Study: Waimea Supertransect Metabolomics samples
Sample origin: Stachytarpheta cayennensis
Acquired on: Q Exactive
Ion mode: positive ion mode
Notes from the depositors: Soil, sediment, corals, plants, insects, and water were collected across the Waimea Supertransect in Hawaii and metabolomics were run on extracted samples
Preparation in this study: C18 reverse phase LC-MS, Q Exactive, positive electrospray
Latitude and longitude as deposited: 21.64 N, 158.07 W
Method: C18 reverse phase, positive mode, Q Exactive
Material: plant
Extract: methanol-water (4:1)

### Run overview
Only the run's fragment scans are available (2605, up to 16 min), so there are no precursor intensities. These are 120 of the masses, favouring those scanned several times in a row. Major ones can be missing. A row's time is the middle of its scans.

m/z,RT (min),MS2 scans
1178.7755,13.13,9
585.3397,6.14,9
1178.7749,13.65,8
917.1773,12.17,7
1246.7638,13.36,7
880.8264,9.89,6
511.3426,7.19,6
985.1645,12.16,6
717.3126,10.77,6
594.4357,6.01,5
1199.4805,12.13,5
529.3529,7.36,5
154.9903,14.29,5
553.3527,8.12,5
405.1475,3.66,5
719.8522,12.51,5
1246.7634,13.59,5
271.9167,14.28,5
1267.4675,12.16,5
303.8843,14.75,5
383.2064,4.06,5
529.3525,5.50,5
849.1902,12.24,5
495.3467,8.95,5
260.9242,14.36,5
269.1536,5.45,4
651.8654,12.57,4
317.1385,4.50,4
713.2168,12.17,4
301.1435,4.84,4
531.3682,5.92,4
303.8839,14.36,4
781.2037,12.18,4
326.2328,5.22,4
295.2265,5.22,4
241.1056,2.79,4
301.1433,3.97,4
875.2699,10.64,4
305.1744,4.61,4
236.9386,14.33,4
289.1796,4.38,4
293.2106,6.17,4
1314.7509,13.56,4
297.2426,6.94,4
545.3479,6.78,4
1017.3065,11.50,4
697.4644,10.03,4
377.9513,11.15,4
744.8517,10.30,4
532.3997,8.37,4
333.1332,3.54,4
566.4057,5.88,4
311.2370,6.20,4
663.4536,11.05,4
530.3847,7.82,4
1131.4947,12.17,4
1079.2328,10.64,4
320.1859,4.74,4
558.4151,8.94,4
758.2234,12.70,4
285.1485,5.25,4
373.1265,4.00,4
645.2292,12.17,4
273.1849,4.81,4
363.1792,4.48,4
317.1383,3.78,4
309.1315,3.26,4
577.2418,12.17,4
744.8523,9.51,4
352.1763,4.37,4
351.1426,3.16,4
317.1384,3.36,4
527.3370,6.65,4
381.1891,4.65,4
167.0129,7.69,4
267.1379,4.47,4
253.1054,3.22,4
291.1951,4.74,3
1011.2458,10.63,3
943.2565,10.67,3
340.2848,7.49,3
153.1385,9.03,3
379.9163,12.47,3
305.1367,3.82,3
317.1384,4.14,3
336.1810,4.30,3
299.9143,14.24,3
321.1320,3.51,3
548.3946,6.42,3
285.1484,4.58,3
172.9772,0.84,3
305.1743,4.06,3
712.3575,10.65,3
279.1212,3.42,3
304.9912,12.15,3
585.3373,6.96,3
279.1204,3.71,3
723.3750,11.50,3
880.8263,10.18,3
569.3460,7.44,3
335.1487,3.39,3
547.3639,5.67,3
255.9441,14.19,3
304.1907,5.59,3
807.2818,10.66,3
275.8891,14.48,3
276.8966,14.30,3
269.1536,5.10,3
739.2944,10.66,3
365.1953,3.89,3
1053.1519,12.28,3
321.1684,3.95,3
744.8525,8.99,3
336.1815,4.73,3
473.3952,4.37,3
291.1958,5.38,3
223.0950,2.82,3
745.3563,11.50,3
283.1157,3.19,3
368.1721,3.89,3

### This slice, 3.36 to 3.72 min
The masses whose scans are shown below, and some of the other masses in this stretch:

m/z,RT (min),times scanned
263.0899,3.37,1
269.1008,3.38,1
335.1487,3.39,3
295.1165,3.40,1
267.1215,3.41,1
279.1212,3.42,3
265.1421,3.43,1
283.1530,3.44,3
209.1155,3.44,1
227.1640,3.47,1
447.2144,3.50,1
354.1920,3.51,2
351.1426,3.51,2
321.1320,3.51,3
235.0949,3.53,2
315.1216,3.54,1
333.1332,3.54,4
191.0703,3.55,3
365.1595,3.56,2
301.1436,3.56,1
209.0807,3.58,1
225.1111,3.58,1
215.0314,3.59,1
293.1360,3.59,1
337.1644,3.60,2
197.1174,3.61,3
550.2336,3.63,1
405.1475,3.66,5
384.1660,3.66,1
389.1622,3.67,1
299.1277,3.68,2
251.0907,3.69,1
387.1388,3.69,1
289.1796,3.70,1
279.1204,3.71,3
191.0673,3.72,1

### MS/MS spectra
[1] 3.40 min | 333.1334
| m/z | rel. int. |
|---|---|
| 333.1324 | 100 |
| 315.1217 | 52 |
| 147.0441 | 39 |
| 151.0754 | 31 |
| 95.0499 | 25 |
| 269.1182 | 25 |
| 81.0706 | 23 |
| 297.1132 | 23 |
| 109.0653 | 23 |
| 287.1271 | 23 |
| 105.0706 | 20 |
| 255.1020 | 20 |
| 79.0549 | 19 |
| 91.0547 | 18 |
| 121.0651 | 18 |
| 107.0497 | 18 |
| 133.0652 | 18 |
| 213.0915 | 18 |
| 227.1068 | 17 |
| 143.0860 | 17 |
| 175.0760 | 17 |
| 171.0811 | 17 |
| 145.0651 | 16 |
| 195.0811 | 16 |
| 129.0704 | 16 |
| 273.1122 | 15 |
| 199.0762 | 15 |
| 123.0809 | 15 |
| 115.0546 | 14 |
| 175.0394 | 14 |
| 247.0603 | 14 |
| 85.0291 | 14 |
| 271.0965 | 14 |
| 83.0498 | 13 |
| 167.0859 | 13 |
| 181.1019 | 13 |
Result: Ion formula C18H21O6+; adduct and structure open.
Fragment ions: 79.0549 C6H7+; 81.0706 C6H9+; 83.0498 C5H7O+; 85.0291 C4H5O2+; 91.0547 C7H7+; 95.0499 C6H7O+; 105.0706 C8H9+; 107.0497 C7H7O+; 109.0653 C7H9O+; 115.0546 C9H7+; 121.0651 C8H9O+; 123.0809 C8H11O+; 129.0704 C10H9+; 133.0652 C9H9O+; 143.0860 C11H11+ (C7H10O6 lost); 145.0651 C10H9O+ (C8H12O5 lost); 147.0441 C9H7O2+ (C9H14O4 lost); 151.0754 C9H11O2+ (C9H10O4 lost); 167.0859 C13H11+ (C5H10O6 lost); 171.0811 C12H11O+ (C6H10O5 lost); 175.0394 C10H7O3+ (C8H14O3 lost); 175.0760 C11H11O2+ (C7H10O4 lost); 181.1019 C14H13+ (C4H8O6 lost); 195.0811 C14H11O+ (C4H10O5 lost); 199.0762 C13H11O2+ (C5H10O4 lost); 213.0915 C14H13O2+ (C4H8O4 lost); 227.1068 C15H15O2+ (C3H6O4 lost); 247.0603 C13H11O5+ (C5H10O lost); 255.1020 C16H15O3+ (C2H6O3 lost); 269.1182 C17H17O3+ (CH2O2 + H2O lost); 271.0965 C16H15O4+ (C2H6O2 lost); 273.1122 C16H17O4+ (C2H4O2 lost); 287.1271 C17H19O4+ (CH2O2 lost); 297.1132 C18H17O4+ (2 H2O lost); 333.1324 C18H21O6+ precursor

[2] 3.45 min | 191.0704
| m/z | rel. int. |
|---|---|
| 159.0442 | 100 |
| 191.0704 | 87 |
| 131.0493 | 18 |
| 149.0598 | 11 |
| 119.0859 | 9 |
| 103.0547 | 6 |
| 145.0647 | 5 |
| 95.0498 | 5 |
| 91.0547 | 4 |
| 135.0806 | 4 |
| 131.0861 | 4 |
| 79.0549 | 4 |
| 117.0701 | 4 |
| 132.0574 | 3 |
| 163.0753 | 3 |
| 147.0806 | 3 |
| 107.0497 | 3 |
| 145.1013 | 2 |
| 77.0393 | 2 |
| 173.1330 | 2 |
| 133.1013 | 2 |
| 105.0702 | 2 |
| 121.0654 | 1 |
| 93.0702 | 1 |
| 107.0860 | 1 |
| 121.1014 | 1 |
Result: Ion formula C11H11O3+; adduct and structure open.
Fragment ions: 79.0549 C6H7+ (C5H4O3 lost); 91.0547 C7H7+ (C4H4O3 lost); 95.0498 C6H7O+ (C5H4O2 lost); 103.0547 C8H7+ (C3H4O3 lost); 119.0859 C9H11+ (C2O3 lost); 131.0493 C9H7O+ (C2H4O2 lost); 135.0806 C9H11O+ (C2O2 lost); 145.0647 C10H9O+ (CH2O2 lost); 149.0598 C9H9O2+ (C2H2O lost); 159.0442 C10H7O2+ (CH4O lost); 191.0704 C11H11O3+ precursor

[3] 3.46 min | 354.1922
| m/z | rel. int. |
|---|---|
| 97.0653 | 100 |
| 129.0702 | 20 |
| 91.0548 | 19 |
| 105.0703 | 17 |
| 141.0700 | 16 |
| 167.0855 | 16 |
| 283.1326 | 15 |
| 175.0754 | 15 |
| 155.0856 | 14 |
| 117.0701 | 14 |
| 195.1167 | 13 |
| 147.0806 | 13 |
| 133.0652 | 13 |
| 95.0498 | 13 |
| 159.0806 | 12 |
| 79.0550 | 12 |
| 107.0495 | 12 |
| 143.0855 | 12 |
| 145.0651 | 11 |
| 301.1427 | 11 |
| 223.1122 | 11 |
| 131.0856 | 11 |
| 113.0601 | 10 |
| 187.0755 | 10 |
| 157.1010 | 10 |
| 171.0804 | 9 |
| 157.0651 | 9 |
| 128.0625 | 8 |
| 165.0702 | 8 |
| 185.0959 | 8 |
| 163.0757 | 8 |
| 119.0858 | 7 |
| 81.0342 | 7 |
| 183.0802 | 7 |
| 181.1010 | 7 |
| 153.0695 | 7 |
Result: Tentative formulas, best first: C18H28NO6+, score 0.51. If C18H28NO6+: fragments: 301.1427 C18H21O4+, 283.1326 C18H19O3+, 223.1122 C16H15O+, 195.1167 C15H15+, 187.0755 C12H11O2+, 185.0959 C13H13O+, 183.0802 C13H11O+, 181.1010 C14H13+, 175.0754 C11H11O2+, 171.0804 C12H11O+, 167.0855 C13H11+, 165.0702 C13H9+, 163.0757 C10H11O2+, 159.0806 C11H11O+, 157.1010 C12H13+, 157.0651 C11H9O+, 155.0856 C12H11+, 153.0695 C12H9+, 147.0806 C10H11O+, 145.0651 C10H9O+, 143.0855 C11H11+, 141.0700 C11H9+, 133.0652 C9H9O+, 131.0856 C10H11+, 129.0702 C10H9+, 119.0858 C9H11+, 117.0701 C9H9+, 113.0601 C6H9O2+, 107.0495 C7H7O+, 105.0703 C8H9+, 97.0653 C6H9O+, 95.0498 C6H7O+, 91.0548 C7H7+, 81.0342 C5H5O+, 79.0550 C6H7+. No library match. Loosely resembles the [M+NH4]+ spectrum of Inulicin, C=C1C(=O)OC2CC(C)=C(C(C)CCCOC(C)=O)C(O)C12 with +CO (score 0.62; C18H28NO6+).

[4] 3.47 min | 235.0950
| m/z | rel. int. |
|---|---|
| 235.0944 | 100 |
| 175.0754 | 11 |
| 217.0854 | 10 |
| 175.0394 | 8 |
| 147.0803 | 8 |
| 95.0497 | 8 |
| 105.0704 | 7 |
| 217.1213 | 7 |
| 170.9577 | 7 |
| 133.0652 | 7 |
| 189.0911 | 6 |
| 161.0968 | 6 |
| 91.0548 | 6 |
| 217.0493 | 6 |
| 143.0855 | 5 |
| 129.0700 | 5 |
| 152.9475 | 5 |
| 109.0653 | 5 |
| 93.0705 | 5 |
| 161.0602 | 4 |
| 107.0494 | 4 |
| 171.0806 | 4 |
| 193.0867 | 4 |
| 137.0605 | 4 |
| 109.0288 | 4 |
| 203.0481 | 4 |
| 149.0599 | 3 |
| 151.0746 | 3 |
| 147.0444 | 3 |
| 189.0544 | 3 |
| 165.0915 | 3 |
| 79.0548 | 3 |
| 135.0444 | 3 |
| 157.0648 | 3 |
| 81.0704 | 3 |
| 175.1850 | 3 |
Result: Ion formula C11H16NaO4+; adduct and structure open. Another ion of the same compound would help confirm this.
Fragment ions: 79.0548 C6H7+ (C5H9NaO4 lost); 81.0704 C6H9+ (C5H7NaO4 lost); 91.0548 C7H7+ (C4H9NaO4 lost); 93.0705 C7H9+ (C4H7NaO4 lost); 95.0497 C6H7O+ (C5H9NaO3 lost); 105.0704 C8H9+ (C3H7NaO4 lost); 107.0494 C7H7O+ (C4H9NaO3 lost); 109.0288 C6H5O2+ (C5H11NaO2 lost); 109.0653 C7H9O+ (C4H7NaO3 lost); 129.0700 C10H9+; 133.0652 C9H9O+; 135.0444 C8H7O2+; 137.0605 C8H9O2+ (C3H7NaO2 lost); 143.0855 C11H11+; 147.0444 C9H7O2+; 147.0803 C10H11O+; 149.0599 C9H9O2+; 157.0648 C11H9O+; 161.0602 C10H9O2+; 161.0968 C11H13O+; 165.0915 C10H13O2+ (CH3NaO2 lost); 175.0754 C11H11O2+; 193.0867 C11H13O3+; 235.0944 C11H16NaO4+ precursor

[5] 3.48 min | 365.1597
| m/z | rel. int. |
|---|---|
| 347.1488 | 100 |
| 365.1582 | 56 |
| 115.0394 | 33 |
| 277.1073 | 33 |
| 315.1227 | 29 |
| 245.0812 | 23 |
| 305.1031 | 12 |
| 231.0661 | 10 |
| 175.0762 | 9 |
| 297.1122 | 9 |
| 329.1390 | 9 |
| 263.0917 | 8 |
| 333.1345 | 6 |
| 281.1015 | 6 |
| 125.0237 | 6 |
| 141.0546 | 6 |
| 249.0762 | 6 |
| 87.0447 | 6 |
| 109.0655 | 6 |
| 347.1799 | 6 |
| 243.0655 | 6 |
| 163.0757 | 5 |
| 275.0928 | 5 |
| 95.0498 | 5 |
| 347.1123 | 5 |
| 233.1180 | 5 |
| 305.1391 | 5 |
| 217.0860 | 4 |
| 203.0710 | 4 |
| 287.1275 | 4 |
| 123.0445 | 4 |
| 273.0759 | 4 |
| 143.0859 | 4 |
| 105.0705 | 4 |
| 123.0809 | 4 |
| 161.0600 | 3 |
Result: C19H25O7+; most likely C19H24O7 as [M+H]+. No structure assigned.
Fragment ions: 87.0447 C4H7O2+; 95.0498 C6H7O+; 109.0655 C7H9O+; 115.0394 C5H7O3+; 125.0237 C6H5O3+; 141.0546 C7H9O3+; 163.0757 C10H11O2+; 175.0762 C11H11O2+ (C8H14O5 lost); 203.0710 C12H11O3+ (C7H14O4 lost); 217.0860 C13H13O3+ (C6H12O4 lost); 231.0661 C13H11O4+ (C6H14O3 lost); 233.1180 C14H17O3+ (C5H8O4 lost); 245.0812 C14H13O4+ (C5H12O3 lost); 249.0762 C13H13O5+ (C6H12O2 lost); 263.0917 C14H15O5+ (C5H10O2 lost); 275.0928 C15H15O5+ (C4H10O2 lost); 277.1073 C15H17O5+ (C4H8O2 lost); 281.1015 C14H17O6+ (C5H8O lost); 287.1275 C17H19O4+ (C2H6O3 lost); 297.1122 C18H17O4+; 305.1031 C16H17O6+ (C3H8O lost); 305.1391 C17H21O5+ (C2H4O2 lost); 315.1227 C18H19O5+; 329.1390 C19H21O5+ (2 H2O lost); 333.1345 C18H21O6+ (CH4O lost); 347.1488 C19H23O6+ (H2O lost); 365.1582 C19H25O7+ precursor

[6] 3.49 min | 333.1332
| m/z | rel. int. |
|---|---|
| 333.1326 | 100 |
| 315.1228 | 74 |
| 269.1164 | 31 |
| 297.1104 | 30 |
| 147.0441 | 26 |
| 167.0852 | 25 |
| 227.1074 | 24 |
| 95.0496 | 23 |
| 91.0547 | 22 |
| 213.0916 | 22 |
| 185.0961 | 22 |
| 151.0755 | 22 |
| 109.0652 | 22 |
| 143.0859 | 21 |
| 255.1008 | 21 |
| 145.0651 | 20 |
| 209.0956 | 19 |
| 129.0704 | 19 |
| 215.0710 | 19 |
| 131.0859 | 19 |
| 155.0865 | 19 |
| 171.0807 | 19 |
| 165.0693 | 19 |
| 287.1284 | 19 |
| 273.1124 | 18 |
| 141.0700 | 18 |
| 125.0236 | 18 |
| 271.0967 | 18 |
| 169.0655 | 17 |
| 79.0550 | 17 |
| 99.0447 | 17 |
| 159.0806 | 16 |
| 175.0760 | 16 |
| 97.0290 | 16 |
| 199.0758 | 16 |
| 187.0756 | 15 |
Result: Ion formula C18H21O6+; adduct and structure open.
Fragment ions: 79.0550 C6H7+; 91.0547 C7H7+; 95.0496 C6H7O+; 97.0290 C5H5O2+; 99.0447 C5H7O2+; 109.0652 C7H9O+; 125.0236 C6H5O3+; 129.0704 C10H9+; 131.0859 C10H11+; 141.0700 C11H9+ (C7H12O6 lost); 143.0859 C11H11+ (C7H10O6 lost); 145.0651 C10H9O+ (C8H12O5 lost); 147.0441 C9H7O2+ (C9H14O4 lost); 151.0755 C9H11O2+ (C9H10O4 lost); 155.0865 C12H11+ (C6H10O6 lost); 159.0806 C11H11O+ (C7H10O5 lost); 165.0693 C13H9+ (C5H12O6 lost); 167.0852 C13H11+ (C5H10O6 lost); 169.0655 C12H9O+ (C6H12O5 lost); 171.0807 C12H11O+ (C6H10O5 lost); 175.0760 C11H11O2+ (C7H10O4 lost); 185.0961 C13H13O+ (C5H8O5 lost); 187.0756 C12H11O2+ (C6H10O4 lost); 199.0758 C13H11O2+ (C5H10O4 lost); 209.0956 C15H13O+ (C3H8O5 lost); 213.0916 C14H13O2+ (C4H8O4 lost); 215.0710 C13H11O3+ (C5H10O3 lost); 227.1074 C15H15O2+ (C3H6O4 lost); 271.0967 C16H15O4+ (C2H6O2 lost); 273.1124 C16H17O4+ (C2H4O2 lost); 287.1284 C17H19O4+ (CH2O2 lost); 315.1228 C18H19O5+ (H2O lost); 333.1326 C18H21O6+ precursor
Structure candidates for C18H20O6 [M+H]+, most likely first: Oxirapentyn, C=C(C)C#CC12OC1C1OC(C)(C)C(OC(C)=O)CC13OC3C2=O (0.16); Podolactone E, C=CC1OC(=O)CC2C1=CC1OC(=O)C3(C)C(O)C4OC4C2(C)C13 (0.04); O=C1CC2C(CC(O)C2C=CC(O)C2OCc3ccccc3O2)O1 (0.04); something else (0.76)

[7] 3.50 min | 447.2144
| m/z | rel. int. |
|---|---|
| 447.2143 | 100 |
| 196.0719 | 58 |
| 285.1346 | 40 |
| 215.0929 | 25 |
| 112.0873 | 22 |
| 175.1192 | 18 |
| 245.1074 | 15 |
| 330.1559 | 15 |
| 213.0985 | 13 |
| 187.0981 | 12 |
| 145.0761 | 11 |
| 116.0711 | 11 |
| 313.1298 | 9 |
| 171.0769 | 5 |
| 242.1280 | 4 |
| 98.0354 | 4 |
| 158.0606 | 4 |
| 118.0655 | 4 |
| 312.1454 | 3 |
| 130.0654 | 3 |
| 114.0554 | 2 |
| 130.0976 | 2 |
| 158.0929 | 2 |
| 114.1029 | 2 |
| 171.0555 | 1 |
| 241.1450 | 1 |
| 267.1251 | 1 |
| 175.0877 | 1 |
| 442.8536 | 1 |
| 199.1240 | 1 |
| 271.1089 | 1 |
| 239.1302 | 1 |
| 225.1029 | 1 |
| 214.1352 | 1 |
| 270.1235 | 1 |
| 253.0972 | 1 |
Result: By mass alone: 171.0769 C7H11N2O3+, 145.0761 C9H9N2+, 130.0654 C9H8N+, 118.0655 C8H8N+, 116.0711 C5H10NO2+, 112.0873 C5H10N3+. Tentative formulas, best first: C24H27N6O3+, score 0.16. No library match.

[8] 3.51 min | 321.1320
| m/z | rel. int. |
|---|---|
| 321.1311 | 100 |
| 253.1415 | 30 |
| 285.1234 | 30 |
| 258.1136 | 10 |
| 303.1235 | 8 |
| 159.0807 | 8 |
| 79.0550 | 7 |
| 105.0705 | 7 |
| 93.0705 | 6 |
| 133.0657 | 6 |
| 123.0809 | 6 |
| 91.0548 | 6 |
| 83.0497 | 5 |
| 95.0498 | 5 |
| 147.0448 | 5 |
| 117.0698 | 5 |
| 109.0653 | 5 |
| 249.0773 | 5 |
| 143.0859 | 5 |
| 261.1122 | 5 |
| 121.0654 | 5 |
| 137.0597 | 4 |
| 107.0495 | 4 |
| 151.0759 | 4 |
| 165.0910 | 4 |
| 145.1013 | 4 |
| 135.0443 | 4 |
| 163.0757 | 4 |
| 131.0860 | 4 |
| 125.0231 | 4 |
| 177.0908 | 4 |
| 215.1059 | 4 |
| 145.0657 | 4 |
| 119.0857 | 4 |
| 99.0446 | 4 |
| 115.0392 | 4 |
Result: Mass differences fit C2H4O2 to 261.1122, C6H10O5 to 159.0807, C6H8O6 to 145.1013. By mass alone: 151.0759 C9H11O2+, 145.1013 C11H13+, 143.0859 C11H11+, 131.0860 C10H11+, 123.0809 C8H11O+, 121.0654 C8H9O+, 119.0857 C9H11+, 117.0698 C9H9+, 115.0392 C5H7O3+, 109.0653 C7H9O+, 107.0495 C7H7O+, 105.0705 C8H9+, 99.0446 C5H7O2+, 95.0498 C6H7O+, 93.0705 C7H9+, 91.0548 C7H7+, 83.0497 C5H7O+, 79.0550 C6H7+. Often a marker: 91.0548 (benzyl or tropylium); isomers are possible. No confident formula. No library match.

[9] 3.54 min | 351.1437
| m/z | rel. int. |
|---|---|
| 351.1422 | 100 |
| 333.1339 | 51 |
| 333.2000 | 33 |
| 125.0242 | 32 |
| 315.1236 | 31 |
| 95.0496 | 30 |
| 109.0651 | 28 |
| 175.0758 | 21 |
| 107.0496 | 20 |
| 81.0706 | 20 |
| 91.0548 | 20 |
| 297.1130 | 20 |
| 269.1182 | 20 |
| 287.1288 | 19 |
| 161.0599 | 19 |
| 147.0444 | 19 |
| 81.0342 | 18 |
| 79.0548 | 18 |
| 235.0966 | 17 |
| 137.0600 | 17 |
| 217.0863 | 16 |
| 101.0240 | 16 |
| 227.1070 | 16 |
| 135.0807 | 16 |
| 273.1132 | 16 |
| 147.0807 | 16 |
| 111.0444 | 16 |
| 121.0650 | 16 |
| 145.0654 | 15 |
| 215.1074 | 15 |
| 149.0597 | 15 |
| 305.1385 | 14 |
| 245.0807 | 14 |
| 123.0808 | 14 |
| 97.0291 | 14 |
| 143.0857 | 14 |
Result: C18H23O7+; most likely C18H22O7 as [M+H]+. No structure assigned.
Fragment ions: 79.0548 C6H7+; 81.0342 C5H5O+; 81.0706 C6H9+; 91.0548 C7H7+; 95.0496 C6H7O+; 97.0291 C5H5O2+; 101.0240 C4H5O3+; 107.0496 C7H7O+; 109.0651 C7H9O+; 111.0444 C6H7O2+; 121.0650 C8H9O+; 123.0808 C8H11O+; 125.0242 C6H5O3+; 135.0807 C9H11O+; 137.0600 C8H9O2+; 143.0857 C11H11+; 145.0654 C10H9O+; 147.0444 C9H7O2+; 147.0807 C10H11O+; 149.0597 C9H9O2+; 161.0599 C10H9O2+ (C8H14O5 lost); 175.0758 C11H11O2+ (C7H12O5 lost); 215.1074 C14H15O2+ (C4H8O5 lost); 217.0863 C13H13O3+ (C5H10O4 lost); 227.1070 C15H15O2+ (C3H8O5 lost); 235.0966 C13H15O4+ (C5H8O3 lost); 245.0807 C14H13O4+ (C4H10O3 lost); 269.1182 C17H17O3+; 273.1132 C16H17O4+ (C2H6O3 lost); 287.1288 C17H19O4+ (CH2O2 + H2O lost); 297.1130 C18H17O4+ (3 H2O lost); 305.1385 C17H21O5+ (CH2O2 lost); 315.1236 C18H19O5+ (2 H2O lost); 333.1339 C18H21O6+ (H2O lost); 351.1422 C18H23O7+ precursor

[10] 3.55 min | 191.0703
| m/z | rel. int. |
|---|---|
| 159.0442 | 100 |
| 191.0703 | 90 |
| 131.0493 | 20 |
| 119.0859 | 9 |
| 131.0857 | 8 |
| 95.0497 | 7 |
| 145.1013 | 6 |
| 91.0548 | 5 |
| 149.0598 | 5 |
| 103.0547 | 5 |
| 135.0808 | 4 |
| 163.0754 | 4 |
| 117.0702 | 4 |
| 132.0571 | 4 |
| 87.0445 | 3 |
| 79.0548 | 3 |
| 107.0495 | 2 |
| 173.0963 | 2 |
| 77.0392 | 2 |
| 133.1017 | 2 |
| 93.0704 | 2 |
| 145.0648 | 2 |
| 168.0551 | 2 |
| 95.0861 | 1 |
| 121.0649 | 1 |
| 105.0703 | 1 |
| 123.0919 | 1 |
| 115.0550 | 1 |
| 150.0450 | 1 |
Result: Ion formula C11H11O3+; adduct and structure open.
Fragment ions: 91.0548 C7H7+ (C4H4O3 lost); 95.0497 C6H7O+ (C5H4O2 lost); 103.0547 C8H7+ (C3H4O3 lost); 119.0859 C9H11+ (C2O3 lost); 131.0493 C9H7O+ (C2H4O2 lost); 135.0808 C9H11O+ (C2O2 lost); 149.0598 C9H9O2+ (C2H2O lost); 159.0442 C10H7O2+ (CH4O lost); 191.0703 C11H11O3+ precursor

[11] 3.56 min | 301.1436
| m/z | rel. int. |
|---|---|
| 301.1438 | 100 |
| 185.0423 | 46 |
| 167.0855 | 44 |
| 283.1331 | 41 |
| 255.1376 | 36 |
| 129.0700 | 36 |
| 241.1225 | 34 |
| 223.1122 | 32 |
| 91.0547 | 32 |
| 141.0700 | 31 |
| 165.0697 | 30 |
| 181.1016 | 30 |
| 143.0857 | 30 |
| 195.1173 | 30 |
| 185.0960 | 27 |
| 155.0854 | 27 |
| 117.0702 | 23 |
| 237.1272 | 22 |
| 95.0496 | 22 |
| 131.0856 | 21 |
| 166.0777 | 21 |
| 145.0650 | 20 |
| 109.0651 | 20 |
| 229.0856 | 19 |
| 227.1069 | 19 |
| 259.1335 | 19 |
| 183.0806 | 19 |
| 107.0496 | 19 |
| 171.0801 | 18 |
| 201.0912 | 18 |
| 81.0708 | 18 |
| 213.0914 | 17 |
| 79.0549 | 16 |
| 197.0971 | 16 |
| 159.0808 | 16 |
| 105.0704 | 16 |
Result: Ion formula C18H21O4+; adduct and structure open.
Fragment ions: 79.0549 C6H7+; 81.0708 C6H9+; 91.0547 C7H7+; 95.0496 C6H7O+; 105.0704 C8H9+ (C10H12O4 lost); 107.0496 C7H7O+ (C11H14O3 lost); 109.0651 C7H9O+ (C11H12O3 lost); 117.0702 C9H9+ (C9H12O4 lost); 129.0700 C10H9+ (C8H12O4 lost); 131.0856 C10H11+ (C8H10O4 lost); 141.0700 C11H9+ (C7H12O4 lost); 143.0857 C11H11+ (C7H10O4 lost); 145.0650 C10H9O+ (C8H12O3 lost); 155.0854 C12H11+ (C6H10O4 lost); 159.0808 C11H11O+ (C7H10O3 lost); 165.0697 C13H9+ (C5H12O4 lost); 166.0777 C13H10+•; 167.0855 C13H11+ (C5H10O4 lost); 171.0801 C12H11O+ (C6H10O3 lost); 181.1016 C14H13+ (C4H8O4 lost); 183.0806 C13H11O+ (C5H10O3 lost); 185.0960 C13H13O+ (C5H8O3 lost); 195.1173 C15H15+ (C3H6O4 lost); 197.0971 C14H13O+ (C4H8O3 lost); 201.0912 C13H13O2+ (C5H8O2 lost); 213.0914 C14H13O2+ (C4H8O2 lost); 223.1122 C16H15O+ (C2H6O3 lost); 227.1069 C15H15O2+ (C3H6O2 lost); 229.0856 C14H13O3+ (C4H8O lost); 237.1272 C17H17O+ (CH2O2 + H2O lost); 241.1225 C16H17O2+ (C2H4O2 lost); 255.1376 C17H19O2+ (CH2O2 lost); 259.1335 C16H19O3+ (C2H2O lost); 283.1331 C18H19O3+ (H2O lost); 301.1438 C18H21O4+ precursor

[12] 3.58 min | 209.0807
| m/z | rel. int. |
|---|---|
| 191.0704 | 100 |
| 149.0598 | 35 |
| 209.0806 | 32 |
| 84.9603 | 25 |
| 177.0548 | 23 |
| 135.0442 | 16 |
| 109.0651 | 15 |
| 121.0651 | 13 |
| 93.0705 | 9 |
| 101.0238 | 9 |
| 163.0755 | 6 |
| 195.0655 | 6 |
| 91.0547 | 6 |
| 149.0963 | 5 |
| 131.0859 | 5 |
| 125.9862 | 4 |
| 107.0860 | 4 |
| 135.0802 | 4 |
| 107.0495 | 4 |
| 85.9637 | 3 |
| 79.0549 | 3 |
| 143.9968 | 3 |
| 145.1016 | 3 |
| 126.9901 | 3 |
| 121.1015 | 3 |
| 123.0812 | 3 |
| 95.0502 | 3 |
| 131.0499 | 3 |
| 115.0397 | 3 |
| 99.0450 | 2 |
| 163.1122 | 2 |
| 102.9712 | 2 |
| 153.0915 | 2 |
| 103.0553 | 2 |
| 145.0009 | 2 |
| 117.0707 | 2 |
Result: Ion formula C11H13O4+; adduct and structure open.
Fragment ions: 91.0547 C7H7+ (C4H6O4 lost); 93.0705 C7H9+ (C4H4O4 lost); 101.0238 C4H5O3+ (C7H8O lost); 107.0860 C8H11+ (C3H2O4 lost); 109.0651 C7H9O+ (C4H4O3 lost); 121.0651 C8H9O+ (C3H4O3 lost); 131.0859 C10H11+ (CH2O4 lost); 135.0442 C8H7O2+ (C3H6O2 lost); 135.0802 C9H11O+ (C2H2O3 lost); 149.0598 C9H9O2+ (C2H4O2 lost); 163.0755 C10H11O2+ (CH2O2 lost); 177.0548 C10H9O3+ (CH4O lost); 191.0704 C11H11O3+ (H2O lost); 195.0655 C10H11O4+ (CH2 lost); 209.0806 C11H13O4+ precursor

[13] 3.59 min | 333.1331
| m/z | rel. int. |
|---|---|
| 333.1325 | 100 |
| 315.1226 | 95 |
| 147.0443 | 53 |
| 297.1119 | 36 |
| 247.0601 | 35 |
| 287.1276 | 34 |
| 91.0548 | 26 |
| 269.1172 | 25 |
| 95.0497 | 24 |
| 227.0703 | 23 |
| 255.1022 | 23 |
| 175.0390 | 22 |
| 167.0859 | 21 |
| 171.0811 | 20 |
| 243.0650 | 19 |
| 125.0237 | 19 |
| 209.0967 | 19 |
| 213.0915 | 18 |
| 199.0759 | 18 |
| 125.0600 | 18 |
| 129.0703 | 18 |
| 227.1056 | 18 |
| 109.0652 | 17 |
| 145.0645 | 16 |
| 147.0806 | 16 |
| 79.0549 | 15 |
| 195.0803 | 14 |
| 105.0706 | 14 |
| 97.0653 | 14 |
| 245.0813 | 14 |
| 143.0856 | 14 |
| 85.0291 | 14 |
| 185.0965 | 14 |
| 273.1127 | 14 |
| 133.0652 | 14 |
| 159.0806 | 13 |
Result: Elutes with scan 9, and together they fit one molecule, C18H22O7, as [M+H]+ there and [M+H-H2O]+ here. That would make the ion C18H21O6+.
Fragment ions: 79.0549 C6H7+; 85.0291 C4H5O2+; 91.0548 C7H7+; 95.0497 C6H7O+; 97.0653 C6H9O+; 105.0706 C8H9+; 109.0652 C7H9O+; 125.0237 C6H5O3+; 125.0600 C7H9O2+; 129.0703 C10H9+; 133.0652 C9H9O+; 143.0856 C11H11+ (C7H10O6 lost); 145.0645 C10H9O+ (C8H12O5 lost); 147.0443 C9H7O2+ (C9H14O4 lost); 147.0806 C10H11O+ (C8H10O5 lost); 159.0806 C11H11O+ (C7H10O5 lost); 167.0859 C13H11+ (C5H10O6 lost); 171.0811 C12H11O+ (C6H10O5 lost); 175.0390 C10H7O3+ (C8H14O3 lost); 185.0965 C13H13O+ (C5H8O5 lost); 195.0803 C14H11O+ (C4H10O5 lost); 199.0759 C13H11O2+ (C5H10O4 lost); 209.0967 C15H13O+ (C3H8O5 lost); 213.0915 C14H13O2+ (C4H8O4 lost); 227.0703 C14H11O3+ (C4H10O3 lost); 243.0650 C14H11O4+ (C4H10O2 lost); 245.0813 C14H13O4+ (C4H8O2 lost); 247.0601 C13H11O5+ (C5H10O lost); 255.1022 C16H15O3+ (C2H6O3 lost); 269.1172 C17H17O3+ (CH2O2 + H2O lost); 273.1127 C16H17O4+ (C2H4O2 lost); 287.1276 C17H19O4+ (CH2O2 lost); 297.1119 C18H17O4+ (2 H2O lost); 315.1226 C18H19O5+ (H2O lost); 333.1325 C18H21O6+ precursor

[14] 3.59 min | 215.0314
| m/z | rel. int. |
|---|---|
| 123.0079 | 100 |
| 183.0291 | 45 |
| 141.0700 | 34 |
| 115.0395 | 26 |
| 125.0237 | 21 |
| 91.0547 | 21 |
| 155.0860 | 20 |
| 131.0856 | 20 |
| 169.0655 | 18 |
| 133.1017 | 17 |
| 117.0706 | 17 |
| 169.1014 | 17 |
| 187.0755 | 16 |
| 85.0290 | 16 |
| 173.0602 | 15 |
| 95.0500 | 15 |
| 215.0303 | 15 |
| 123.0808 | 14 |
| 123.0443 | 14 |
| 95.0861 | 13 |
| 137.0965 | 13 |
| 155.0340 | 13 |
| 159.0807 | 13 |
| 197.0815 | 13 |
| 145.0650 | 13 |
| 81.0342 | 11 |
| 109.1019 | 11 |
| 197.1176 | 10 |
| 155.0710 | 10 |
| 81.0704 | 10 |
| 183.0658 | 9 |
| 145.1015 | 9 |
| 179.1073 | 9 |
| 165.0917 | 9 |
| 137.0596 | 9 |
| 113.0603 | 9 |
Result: Best ion formula, uncertain: C10H8NaO4+.

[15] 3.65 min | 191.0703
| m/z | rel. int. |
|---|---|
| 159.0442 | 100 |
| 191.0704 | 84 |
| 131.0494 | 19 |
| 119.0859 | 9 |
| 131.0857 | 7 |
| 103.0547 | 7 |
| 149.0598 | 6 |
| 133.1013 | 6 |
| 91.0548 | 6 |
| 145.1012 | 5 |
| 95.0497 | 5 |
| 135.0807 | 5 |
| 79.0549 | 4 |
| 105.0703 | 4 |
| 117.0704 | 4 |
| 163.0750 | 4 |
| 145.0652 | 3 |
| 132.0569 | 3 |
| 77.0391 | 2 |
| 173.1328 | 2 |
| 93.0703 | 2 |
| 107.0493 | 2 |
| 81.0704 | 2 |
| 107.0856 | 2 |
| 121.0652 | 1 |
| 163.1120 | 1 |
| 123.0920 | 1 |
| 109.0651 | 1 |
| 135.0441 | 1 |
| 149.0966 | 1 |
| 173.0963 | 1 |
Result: Ion formula C11H11O3+; adduct and structure open.
Fragment ions: 91.0548 C7H7+ (C4H4O3 lost); 95.0497 C6H7O+ (C5H4O2 lost); 103.0547 C8H7+ (C3H4O3 lost); 119.0859 C9H11+ (C2O3 lost); 131.0494 C9H7O+ (C2H4O2 lost); 135.0807 C9H11O+ (C2O2 lost); 149.0598 C9H9O2+ (C2H2O lost); 159.0442 C10H7O2+ (CH4O lost); 191.0704 C11H11O3+ precursor

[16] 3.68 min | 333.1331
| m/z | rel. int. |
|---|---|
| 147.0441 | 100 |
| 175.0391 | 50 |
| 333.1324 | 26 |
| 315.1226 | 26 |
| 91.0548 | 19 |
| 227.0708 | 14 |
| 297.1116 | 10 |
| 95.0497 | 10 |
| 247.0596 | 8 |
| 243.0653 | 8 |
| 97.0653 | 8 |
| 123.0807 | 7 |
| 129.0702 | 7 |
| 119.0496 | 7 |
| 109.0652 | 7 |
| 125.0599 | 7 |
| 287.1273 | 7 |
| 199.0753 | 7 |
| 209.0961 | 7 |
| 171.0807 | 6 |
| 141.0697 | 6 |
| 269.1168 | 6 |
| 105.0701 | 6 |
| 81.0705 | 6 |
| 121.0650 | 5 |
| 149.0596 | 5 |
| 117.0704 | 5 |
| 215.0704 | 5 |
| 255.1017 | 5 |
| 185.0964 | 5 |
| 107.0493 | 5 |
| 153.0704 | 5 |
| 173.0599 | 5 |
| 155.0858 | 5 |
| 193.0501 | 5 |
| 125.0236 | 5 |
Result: Appears at about the same time as scan 9, and the two masses fit one molecule, C18H22O7, as [M+H]+ there and [M+H-H2O]+ here. That would make the ion C18H21O6+.
Fragment ions: 81.0705 C6H9+; 91.0548 C7H7+; 95.0497 C6H7O+; 97.0653 C6H9O+; 105.0701 C8H9+; 107.0493 C7H7O+; 109.0652 C7H9O+; 117.0704 C9H9+; 119.0496 C8H7O+; 121.0650 C8H9O+; 123.0807 C8H11O+; 125.0236 C6H5O3+; 125.0599 C7H9O2+; 129.0702 C10H9+; 141.0697 C11H9+ (C7H12O6 lost); 147.0441 C9H7O2+ (C9H14O4 lost); 149.0596 C9H9O2+ (C9H12O4 lost); 153.0704 C12H9+ (C6H12O6 lost); 155.0858 C12H11+ (C6H10O6 lost); 171.0807 C12H11O+ (C6H10O5 lost); 173.0599 C11H9O2+ (C7H12O4 lost); 175.0391 C10H7O3+ (C8H14O3 lost); 185.0964 C13H13O+ (C5H8O5 lost); 193.0501 C10H9O4+ (C8H12O2 lost); 199.0753 C13H11O2+ (C5H10O4 lost); 209.0961 C15H13O+ (C3H8O5 lost); 215.0704 C13H11O3+ (C5H10O3 lost); 227.0708 C14H11O3+ (C4H10O3 lost); 243.0653 C14H11O4+ (C4H10O2 lost); 247.0596 C13H11O5+ (C5H10O lost); 255.1017 C16H15O3+ (C2H6O3 lost); 269.1168 C17H17O3+ (CH2O2 + H2O lost); 287.1273 C17H19O4+ (CH2O2 lost); 297.1116 C18H17O4+ (2 H2O lost); 315.1226 C18H19O5+ (H2O lost); 333.1324 C18H21O6+ precursor

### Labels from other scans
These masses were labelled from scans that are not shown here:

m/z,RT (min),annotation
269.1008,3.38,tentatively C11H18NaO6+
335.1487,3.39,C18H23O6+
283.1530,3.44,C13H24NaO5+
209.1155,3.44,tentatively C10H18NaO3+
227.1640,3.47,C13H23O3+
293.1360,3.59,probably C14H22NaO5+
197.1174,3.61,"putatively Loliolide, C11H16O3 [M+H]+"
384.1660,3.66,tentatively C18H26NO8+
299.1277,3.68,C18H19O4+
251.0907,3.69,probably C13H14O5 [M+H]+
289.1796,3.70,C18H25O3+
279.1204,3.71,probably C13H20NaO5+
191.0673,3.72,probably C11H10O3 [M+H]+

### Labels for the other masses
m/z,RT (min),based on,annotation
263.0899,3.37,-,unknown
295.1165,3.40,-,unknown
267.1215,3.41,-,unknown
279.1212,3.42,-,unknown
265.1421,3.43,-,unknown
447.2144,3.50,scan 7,unknown
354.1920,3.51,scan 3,unknown
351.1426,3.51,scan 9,probably C18H22O7 [M+H]+
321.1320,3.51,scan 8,unknown
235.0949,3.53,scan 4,probably C11H16NaO4+
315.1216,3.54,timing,probably [M+H-2H2O]+ of the molecule that gives 351.1426 (C18H22O7)
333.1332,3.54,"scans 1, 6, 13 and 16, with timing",probably [M+H-H2O]+ of the molecule that gives 351.1426 (C18H22O7)
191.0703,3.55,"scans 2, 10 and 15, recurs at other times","C11H11O3+ (perhaps background, or a peak's tail)"
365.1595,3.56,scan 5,probably C19H24O7 [M+H]+
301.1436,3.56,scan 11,C18H21O4+
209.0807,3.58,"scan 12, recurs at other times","C11H13O4+ (perhaps background, or a peak's tail)"
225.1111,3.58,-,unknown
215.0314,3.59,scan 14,tentatively C10H8NaO4+
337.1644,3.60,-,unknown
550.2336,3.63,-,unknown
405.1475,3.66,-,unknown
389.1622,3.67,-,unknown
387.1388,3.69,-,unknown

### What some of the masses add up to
- At 3.51 min, 3 masses probably come from one molecule, C18H22O7: 351.1426 [M+H]+, 333.1332 [M+H-H2O]+ and 315.1216 [M+H-2H2O]+.